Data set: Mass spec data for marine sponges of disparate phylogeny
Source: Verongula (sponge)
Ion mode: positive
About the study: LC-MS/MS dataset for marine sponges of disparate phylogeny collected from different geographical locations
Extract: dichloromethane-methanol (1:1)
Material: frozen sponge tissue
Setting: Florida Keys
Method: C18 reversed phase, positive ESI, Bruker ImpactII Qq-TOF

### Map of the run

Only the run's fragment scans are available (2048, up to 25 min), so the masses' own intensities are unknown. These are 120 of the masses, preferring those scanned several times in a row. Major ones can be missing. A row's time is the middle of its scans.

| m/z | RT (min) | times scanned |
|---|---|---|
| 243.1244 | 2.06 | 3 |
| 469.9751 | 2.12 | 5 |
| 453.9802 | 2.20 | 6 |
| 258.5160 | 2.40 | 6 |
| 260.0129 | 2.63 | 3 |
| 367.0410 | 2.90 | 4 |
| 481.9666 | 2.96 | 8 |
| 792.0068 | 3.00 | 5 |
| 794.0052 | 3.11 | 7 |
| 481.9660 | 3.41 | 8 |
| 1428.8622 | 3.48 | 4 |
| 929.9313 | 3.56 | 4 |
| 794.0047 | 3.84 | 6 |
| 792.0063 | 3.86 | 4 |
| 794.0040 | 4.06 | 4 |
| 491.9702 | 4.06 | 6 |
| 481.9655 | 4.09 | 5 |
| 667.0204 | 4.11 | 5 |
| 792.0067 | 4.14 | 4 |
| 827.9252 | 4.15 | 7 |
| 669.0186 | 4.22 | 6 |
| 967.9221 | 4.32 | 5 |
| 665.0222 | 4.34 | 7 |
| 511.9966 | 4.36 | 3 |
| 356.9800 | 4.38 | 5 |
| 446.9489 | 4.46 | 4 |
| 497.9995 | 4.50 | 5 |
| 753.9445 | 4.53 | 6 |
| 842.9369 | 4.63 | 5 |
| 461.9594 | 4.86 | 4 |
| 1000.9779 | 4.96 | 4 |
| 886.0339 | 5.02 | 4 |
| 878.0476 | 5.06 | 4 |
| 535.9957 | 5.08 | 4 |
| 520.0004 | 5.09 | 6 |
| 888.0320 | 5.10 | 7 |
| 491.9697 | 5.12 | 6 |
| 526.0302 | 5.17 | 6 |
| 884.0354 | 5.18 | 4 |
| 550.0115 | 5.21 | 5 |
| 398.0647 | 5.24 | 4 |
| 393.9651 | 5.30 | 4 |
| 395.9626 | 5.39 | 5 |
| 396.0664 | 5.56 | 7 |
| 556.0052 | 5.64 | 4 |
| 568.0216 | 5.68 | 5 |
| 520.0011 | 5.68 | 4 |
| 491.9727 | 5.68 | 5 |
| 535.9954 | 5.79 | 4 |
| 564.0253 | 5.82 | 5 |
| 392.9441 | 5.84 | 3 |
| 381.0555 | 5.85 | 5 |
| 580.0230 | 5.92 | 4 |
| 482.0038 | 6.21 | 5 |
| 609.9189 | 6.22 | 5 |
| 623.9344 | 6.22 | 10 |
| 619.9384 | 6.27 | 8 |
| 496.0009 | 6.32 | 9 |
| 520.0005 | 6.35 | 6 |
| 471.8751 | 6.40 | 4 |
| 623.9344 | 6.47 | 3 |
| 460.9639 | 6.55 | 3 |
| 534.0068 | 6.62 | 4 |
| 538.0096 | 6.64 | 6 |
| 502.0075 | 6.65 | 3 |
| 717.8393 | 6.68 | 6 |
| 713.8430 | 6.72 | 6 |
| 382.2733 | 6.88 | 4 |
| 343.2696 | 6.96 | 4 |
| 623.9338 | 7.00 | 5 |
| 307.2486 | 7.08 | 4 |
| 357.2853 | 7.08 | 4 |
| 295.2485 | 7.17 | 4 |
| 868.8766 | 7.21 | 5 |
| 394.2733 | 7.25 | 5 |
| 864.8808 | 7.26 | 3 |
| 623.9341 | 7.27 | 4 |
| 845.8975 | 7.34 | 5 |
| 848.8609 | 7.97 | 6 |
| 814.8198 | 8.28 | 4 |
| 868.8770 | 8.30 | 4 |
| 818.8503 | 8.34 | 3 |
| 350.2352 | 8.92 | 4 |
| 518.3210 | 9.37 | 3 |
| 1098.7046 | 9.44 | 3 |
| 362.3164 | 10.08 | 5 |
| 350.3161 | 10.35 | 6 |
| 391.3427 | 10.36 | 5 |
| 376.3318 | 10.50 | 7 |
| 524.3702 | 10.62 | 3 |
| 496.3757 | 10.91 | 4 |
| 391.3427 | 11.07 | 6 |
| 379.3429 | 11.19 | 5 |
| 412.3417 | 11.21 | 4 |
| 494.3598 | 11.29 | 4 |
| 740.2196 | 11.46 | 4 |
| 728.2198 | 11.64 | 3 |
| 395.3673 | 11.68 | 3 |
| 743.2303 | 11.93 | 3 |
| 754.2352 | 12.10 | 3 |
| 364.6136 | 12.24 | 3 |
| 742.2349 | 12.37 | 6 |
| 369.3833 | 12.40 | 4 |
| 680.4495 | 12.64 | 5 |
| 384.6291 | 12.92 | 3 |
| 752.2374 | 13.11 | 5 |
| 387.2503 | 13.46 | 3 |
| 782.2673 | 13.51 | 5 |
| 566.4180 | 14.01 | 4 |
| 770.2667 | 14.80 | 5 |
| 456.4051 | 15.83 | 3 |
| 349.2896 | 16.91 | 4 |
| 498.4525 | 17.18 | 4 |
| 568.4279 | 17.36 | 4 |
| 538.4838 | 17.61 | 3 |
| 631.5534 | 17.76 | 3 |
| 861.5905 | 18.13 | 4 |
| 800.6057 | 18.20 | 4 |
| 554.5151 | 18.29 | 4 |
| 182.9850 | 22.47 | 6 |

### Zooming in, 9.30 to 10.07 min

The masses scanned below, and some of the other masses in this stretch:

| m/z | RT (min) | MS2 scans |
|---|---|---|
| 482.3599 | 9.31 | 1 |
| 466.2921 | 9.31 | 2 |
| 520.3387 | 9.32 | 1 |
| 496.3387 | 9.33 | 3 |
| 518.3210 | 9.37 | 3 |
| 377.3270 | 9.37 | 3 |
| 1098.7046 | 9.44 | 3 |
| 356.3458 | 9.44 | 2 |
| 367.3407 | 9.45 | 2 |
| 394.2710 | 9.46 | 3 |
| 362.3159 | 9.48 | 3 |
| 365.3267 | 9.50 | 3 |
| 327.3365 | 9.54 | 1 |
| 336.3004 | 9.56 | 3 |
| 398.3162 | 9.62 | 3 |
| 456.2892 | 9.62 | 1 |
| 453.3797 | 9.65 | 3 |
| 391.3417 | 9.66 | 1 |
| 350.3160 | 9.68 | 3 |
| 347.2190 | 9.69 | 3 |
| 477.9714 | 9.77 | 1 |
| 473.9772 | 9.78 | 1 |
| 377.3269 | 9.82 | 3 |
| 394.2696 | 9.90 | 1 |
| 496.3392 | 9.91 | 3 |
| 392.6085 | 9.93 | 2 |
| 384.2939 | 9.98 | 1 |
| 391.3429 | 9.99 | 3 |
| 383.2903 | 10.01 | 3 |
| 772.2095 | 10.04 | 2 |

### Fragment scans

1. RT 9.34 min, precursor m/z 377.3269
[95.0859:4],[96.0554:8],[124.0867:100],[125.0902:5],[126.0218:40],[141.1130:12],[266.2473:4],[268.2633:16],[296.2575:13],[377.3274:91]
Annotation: Assigned product ions: 268.2633 C17H34NO+, 124.0867 C6H10N3+. C22H41N4O+; most likely C22H40N4O as [M+H]+. No structure assigned.
Chance of each structure for C22H40N4O [M+H]+: CCCCCCC=CCCCCCCCC(=O)NCCCc1cnc(N)[nH]1 (in silico) 21% | something else 79%

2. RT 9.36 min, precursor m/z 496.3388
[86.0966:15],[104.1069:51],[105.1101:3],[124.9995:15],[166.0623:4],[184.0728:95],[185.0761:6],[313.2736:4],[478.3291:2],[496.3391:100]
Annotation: Peaks explained: 184.0728 C5H15NO4P+, 104.1069 C5H14NO+, 86.0966 C5H12N+. LPC 16:0, C24H50NO7P, [M+H]+; lysophosphatidylcholine by its class-specific fragments.

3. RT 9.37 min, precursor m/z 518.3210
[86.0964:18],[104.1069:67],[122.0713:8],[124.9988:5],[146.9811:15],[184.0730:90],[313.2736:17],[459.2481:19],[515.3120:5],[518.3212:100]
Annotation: Elutes with scan 2, and together they fit one molecule, C24H50NO7P, as [M+H]+ there and [M+Na]+ here. That would make the ion C24H50NNaO7P+.

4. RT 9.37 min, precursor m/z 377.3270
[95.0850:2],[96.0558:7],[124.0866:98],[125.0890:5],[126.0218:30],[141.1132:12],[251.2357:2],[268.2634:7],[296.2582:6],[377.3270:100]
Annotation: C22H41N4O+; most likely C22H40N4O as [M+H]+. No structure assigned.
Chance of each structure for C22H40N4O [M+H]+: CCCCCCC=CCCCCCCCC(=O)NCCCc1cnc(N)[nH]1 (in silico) 21% | something else 79%

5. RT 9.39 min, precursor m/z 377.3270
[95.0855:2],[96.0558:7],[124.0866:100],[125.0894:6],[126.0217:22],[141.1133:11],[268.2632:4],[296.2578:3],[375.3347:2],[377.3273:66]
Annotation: Assigned product ions: 141.1133 C6H13N4+, 124.0866 C6H10N3+. C22H41N4O+; most likely C22H40N4O as [M+H]+. No structure assigned.
Chance of each structure for C22H40N4O [M+H]+: CCCCCCC=CCCCCCCCC(=O)NCCCc1cnc(N)[nH]1 (in silico) 21% | something else 79%

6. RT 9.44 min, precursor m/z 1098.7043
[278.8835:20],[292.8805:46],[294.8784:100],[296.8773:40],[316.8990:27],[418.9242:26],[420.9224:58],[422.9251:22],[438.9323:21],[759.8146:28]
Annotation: No annotation.

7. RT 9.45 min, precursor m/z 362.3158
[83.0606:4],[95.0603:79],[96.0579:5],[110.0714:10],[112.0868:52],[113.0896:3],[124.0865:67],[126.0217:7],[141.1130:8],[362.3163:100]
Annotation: Assigned ions: 124.0865 C6H10N3+, 95.0603 C5H7N2+. Ion formula C22H40N3O+; adduct and structure open.
Chance of each structure for C22H41N3O2 [M+H-H2O]+: 2-(hexadecylamino)-3-(1H-imidazol-5-yl)propanoic acid, CCCCCCCCCCCCCCCCNC(Cc1cnc[nH]1)C(=O)O 23% | something else 77%

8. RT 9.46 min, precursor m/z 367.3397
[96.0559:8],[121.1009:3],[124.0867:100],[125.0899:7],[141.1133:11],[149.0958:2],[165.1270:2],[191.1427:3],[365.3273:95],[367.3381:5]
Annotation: Low-mass fragments fit 141.1133 C6H13N4+, 124.0867 C6H10N3+.

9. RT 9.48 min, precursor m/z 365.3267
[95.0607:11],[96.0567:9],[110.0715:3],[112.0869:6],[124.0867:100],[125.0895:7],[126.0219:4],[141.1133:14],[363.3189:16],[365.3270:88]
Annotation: Assigned product ions: 141.1133 C6H13N4+, 124.0867 C6H10N3+, 95.0607 C5H7N2+. C21H41N4O+; most likely C21H40N4O as [M+H]+. No structure assigned.
Chance of each structure for C21H40N4O [M+H]+: CCCCCCCCCCCCCCC(=O)NCCCc1cnc(N)[nH]1 (in silico) 17% | something else 83%

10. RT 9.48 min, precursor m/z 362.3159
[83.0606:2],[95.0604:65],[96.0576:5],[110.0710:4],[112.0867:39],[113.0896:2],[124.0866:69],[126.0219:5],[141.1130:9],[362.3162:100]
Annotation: Assigned ions: 124.0866 C6H10N3+, 95.0604 C5H7N2+. Ion formula C22H40N3O+; adduct and structure open.
Chance of each structure for C22H41N3O2 [M+H-H2O]+: 2-(hexadecylamino)-3-(1H-imidazol-5-yl)propanoic acid, CCCCCCCCCCCCCCCCNC(Cc1cnc[nH]1)C(=O)O 23% | something else 77%

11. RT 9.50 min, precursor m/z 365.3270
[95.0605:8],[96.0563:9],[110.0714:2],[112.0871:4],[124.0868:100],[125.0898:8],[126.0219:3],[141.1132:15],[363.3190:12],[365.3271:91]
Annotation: Fragments: 141.1132 C6H13N4+, 124.0868 C6H10N3+, 96.0563 C4H6N3+. C21H41N4O+; most likely C21H40N4O as [M+H]+. No structure assigned.
Chance of each structure for C21H40N4O [M+H]+: CCCCCCCCCCCCCCC(=O)NCCCc1cnc(N)[nH]1 (in silico) 17% | something else 83%

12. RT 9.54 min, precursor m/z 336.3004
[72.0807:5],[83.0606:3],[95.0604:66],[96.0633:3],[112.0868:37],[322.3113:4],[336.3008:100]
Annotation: Peaks explained: 112.0868 C5H10N3+, 95.0604 C5H7N2+, 72.0807 C4H10N+. C20H38N3O+; most likely C20H37N3O as [M+H]+. No structure assigned.

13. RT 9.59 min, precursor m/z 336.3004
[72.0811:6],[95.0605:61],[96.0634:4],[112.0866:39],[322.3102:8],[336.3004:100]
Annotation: Fragments: 112.0866 C5H10N3+, 95.0605 C5H7N2+, 72.0811 C4H10N+. C20H38N3O+; most likely C20H37N3O as [M+H]+. No structure assigned. Class: Fatty Acyls.

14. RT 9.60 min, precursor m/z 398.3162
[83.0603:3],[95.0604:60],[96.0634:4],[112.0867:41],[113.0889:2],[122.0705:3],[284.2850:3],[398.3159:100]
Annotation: Fragments: 122.0705 C6H8N3+, 112.0867 C5H10N3+, 95.0604 C5H7N2+, 83.0603 C4H7N2+. C25H40N3O+; most likely C25H39N3O as [M+H]+. No structure assigned. Class: Fatty Acyls.

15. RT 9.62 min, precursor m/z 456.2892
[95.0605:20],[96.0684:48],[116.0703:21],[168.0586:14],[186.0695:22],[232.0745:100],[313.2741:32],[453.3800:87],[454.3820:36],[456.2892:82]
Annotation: Low-mass fragments fit 116.0703 C5H10NO2+, 95.0605 C5H7N2+.

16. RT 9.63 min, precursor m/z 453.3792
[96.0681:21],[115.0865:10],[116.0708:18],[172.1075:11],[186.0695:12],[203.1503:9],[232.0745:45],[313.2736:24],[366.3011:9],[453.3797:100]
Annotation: Low-mass fragments fit 172.1075 C7H14N3O2+, 116.0708 C5H10NO2+, 115.0865 C5H11N2O+.

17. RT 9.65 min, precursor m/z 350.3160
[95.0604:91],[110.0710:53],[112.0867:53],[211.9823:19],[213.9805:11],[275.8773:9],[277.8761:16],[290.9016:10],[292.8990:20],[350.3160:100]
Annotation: Assigned product ions: 112.0867 C5H10N3+, 110.0710 C5H8N3+, 95.0604 C5H7N2+. C21H40N3O+; most likely C21H39N3O as [M+H]+. No structure assigned.
Chance of each structure for C21H39N3O [M+H]+: histamine-C16:0, CCCCCCCCCCCCCCCC(=O)NCCc1ncc[nH]1 11% | something else 89%

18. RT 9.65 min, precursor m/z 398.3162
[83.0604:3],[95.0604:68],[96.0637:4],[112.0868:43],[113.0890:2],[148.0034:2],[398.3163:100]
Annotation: Assigned ions: 112.0868 C5H10N3+, 95.0604 C5H7N2+. C25H40N3O+; most likely C25H39N3O as [M+H]+. No structure assigned. Class: Fatty Acyls.

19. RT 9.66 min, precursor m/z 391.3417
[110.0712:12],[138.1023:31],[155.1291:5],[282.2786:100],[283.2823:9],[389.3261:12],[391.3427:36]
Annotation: Best ion formula, uncertain: C23H43N4O+. This ion alone may not settle the call.

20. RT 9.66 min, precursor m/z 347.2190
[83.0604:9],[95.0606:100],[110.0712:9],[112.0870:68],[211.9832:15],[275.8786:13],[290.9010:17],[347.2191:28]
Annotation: Ion formula C19H32NaO4+; adduct and structure open. This ion alone may not settle the call. Much of the strong signal is not assigned to this ion.

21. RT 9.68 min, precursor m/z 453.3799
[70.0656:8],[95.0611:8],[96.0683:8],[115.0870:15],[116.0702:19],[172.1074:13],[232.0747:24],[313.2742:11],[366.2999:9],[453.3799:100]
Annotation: Low-mass fragments fit 172.1074 C7H14N3O2+, 116.0702 C5H10NO2+, 115.0870 C5H11N2O+, 95.0611 C5H7N2+, 70.0656 C4H8N+.

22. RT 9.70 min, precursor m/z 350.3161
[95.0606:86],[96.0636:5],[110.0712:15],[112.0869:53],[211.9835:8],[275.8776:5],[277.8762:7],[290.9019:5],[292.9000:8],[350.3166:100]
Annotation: Assigned product ions: 112.0869 C5H10N3+, 110.0712 C5H8N3+, 95.0606 C5H7N2+. C21H40N3O+; most likely C21H39N3O as [M+H]+. No structure assigned. Class: Fatty Acyls.
Chance of each structure for C21H39N3O [M+H]+: histamine-C16:0, CCCCCCCCCCCCCCCC(=O)NCCc1ncc[nH]1 11% | something else 89%

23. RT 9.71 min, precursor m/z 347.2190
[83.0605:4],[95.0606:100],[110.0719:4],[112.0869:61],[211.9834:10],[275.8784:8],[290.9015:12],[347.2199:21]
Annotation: Ion formula C19H32NaO4+; adduct and structure open. This ion alone may not settle the call. Much of the strong signal is not assigned to this ion.

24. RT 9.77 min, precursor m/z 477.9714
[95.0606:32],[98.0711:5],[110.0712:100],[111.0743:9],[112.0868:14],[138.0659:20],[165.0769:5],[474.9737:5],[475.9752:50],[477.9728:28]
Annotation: Fragments: 165.0769 C7H9N4O+, 138.0659 C6H8N3O+, 112.0868 C5H10N3+, 110.0712 C5H8N3+, 98.0711 C4H8N3+, 95.0606 C5H7N2+. Best ion formula, uncertain: C14H18Br2N5O4+.

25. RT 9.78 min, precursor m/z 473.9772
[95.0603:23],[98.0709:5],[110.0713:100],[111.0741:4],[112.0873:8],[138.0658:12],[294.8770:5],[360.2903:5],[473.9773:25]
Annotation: Peaks explained: 110.0713 C5H8N3+, 95.0603 C5H7N2+. C15H18Br2N5O3+; most likely C15H17Br2N5O3 as [M+H]+. No structure assigned.

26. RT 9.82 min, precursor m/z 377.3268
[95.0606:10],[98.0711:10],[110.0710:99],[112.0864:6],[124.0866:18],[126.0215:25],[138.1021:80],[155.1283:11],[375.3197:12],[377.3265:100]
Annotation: Candidate ion formulas, none certain: C22H41N4O+ 0.67. Top candidate: [M+H]+ of C22H40N4O. Under C22H41N4O+: fragments: 155.1283 C7H15N4+, 138.1021 C7H12N3+, 124.0866 C6H10N3+, 110.0710 C5H8N3+, 98.0711 C4H8N3+, 95.0606 C5H7N2+.

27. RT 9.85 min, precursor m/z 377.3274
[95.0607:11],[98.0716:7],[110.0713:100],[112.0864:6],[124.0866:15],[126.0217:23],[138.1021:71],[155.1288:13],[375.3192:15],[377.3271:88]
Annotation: Candidate ion formulas, none certain: C22H41N4O+ 0.67. Top candidate: [M+H]+ of C22H40N4O. Under C22H41N4O+: fragment formulas: 155.1288 C7H15N4+, 138.1021 C7H12N3+, 124.0866 C6H10N3+, 110.0713 C5H8N3+, 98.0716 C4H8N3+, 95.0607 C5H7N2+.

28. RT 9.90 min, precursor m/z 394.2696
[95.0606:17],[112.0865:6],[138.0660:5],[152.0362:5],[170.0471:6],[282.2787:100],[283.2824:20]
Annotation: Low-mass fragments fit 138.0660 C6H8N3O+, 112.0865 C5H10N3+, 95.0606 C5H7N2+. Candidate ion formulas, none certain: C21H36N3O4+ 0.46.

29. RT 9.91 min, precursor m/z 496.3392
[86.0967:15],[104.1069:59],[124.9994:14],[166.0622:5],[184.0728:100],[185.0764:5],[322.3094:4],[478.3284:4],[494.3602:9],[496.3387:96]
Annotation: Peaks explained: 478.3284 C24H49NO6P+, 184.0728 C5H15NO4P+, 166.0622 C5H13NO3P+, 124.9994 C2H6O4P+, 104.1069 C5H14NO+, 86.0967 C5H12N+. Fragments are those of a lysophosphatidylcholine. Mass fits LPC 16:0, C24H50NO7P, as [M+H]+. The spectrum gives chain length, not branching or attachment site.

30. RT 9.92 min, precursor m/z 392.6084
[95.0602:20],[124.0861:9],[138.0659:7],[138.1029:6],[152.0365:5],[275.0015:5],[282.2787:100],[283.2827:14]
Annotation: Low-mass fragments fit 138.0659 C6H8N3O+, 95.0602 C5H7N2+.

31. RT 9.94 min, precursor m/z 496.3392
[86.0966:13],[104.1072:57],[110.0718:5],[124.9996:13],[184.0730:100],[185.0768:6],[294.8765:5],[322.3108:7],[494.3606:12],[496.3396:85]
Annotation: Assigned product ions: 184.0730 C5H15NO4P+, 104.1072 C5H14NO+, 86.0966 C5H12N+. lysophosphatidylcholine; LPC 16:0; C24H50NO7P; [M+H]+.

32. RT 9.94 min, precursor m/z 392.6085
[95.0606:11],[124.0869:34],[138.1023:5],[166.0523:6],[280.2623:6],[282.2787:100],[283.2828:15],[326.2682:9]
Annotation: Low-mass fragments fit 138.1023 C7H12N3+, 124.0869 C6H10N3+, 95.0606 C5H7N2+.

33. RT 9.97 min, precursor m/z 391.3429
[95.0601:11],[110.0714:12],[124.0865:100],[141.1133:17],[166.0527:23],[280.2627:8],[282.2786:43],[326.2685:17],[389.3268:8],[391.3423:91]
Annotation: Assigned product ions: 282.2786 C18H36NO+, 141.1133 C6H13N4+, 124.0865 C6H10N3+. Best ion formula, uncertain: C23H43N4O+.
Chance of each structure for C23H42N4O [M+H]+: CCCCCCC=CCCCCCCCCC(=O)NCCCc1cnc(N)[nH]1 (in silico) 14% | something else 86%

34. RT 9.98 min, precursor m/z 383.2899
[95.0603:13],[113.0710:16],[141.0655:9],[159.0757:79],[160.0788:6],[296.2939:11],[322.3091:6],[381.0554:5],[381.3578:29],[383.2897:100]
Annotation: Best ion formula, uncertain: C21H39N2O4+. This scan alone may not settle the call.

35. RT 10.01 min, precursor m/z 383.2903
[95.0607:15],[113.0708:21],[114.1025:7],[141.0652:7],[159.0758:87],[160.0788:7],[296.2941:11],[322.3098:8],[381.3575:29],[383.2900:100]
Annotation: Best ion formula, uncertain: C21H39N2O4+. This scan alone may not settle the call.

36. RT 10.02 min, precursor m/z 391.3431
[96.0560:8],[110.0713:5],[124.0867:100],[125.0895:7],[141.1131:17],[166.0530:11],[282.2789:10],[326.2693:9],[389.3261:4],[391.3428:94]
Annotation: Assigned product ions: 282.2789 C18H36NO+, 141.1131 C6H13N4+, 124.0867 C6H10N3+. Best ion formula, uncertain: C23H43N4O+.
Chance of each structure for C23H42N4O [M+H]+: CCCCCCC=CCCCCCCCCC(=O)NCCCc1cnc(N)[nH]1 (in silico) 14% | something else 86%

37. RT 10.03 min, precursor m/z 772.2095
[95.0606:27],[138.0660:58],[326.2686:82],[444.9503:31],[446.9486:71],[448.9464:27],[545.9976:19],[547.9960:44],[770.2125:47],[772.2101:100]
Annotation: Low-mass fragments fit 138.0660 C6H8N3O+, 95.0606 C5H7N2+.

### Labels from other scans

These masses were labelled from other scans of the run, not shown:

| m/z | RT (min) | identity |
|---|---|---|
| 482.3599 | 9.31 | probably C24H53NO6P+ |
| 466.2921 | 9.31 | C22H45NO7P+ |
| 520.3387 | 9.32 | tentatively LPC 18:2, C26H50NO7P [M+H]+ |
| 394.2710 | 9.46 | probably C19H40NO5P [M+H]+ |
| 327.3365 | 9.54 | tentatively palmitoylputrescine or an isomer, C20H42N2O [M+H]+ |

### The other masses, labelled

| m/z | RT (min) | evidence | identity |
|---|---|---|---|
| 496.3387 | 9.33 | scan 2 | LPC 16:0, C24H50NO7P [M+H]+ |
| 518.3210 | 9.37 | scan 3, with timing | probably [M+Na]+ of the molecule that gives 496.3387 (LPC 16:0) |
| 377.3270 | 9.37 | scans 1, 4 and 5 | probably C22H40N4O [M+H]+ |
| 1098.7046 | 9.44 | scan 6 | no label |
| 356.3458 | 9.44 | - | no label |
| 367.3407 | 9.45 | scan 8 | no label |
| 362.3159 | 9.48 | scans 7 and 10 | C22H40N3O+ |
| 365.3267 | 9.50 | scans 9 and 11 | probably C21H40N4O [M+H]+ |
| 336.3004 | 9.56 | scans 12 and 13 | probably C20H37N3O [M+H]+ |
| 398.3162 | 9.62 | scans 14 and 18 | probably C25H39N3O [M+H]+ |
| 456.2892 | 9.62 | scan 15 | no label |
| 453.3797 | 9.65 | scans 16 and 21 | no label |
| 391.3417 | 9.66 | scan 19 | tentatively C23H43N4O+ |
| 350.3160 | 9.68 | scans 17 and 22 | probably C21H39N3O [M+H]+ |
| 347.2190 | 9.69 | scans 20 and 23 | probably C19H32NaO4+ (the spectrum may be mixed) |
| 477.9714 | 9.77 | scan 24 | tentatively C14H18Br2N5O4+ |
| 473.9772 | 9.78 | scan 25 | probably C15H17Br2N5O3 [M+H]+ |
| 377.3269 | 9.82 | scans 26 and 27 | no label |
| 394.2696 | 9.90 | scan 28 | no label |
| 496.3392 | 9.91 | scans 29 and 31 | LPC 16:0, C24H50NO7P [M+H]+ |
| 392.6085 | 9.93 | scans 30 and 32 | no label |
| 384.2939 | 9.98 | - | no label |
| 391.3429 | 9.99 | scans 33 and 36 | tentatively C23H43N4O+ |
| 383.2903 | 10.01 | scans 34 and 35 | tentatively C21H39N2O4+ |
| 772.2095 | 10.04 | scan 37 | no label |

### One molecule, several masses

- At 9.33 min, 2 masses probably come from one molecule, LPC 16:0 (C24H50NO7P): 496.3387 [M+H]+ and 518.3210 [M+Na]+.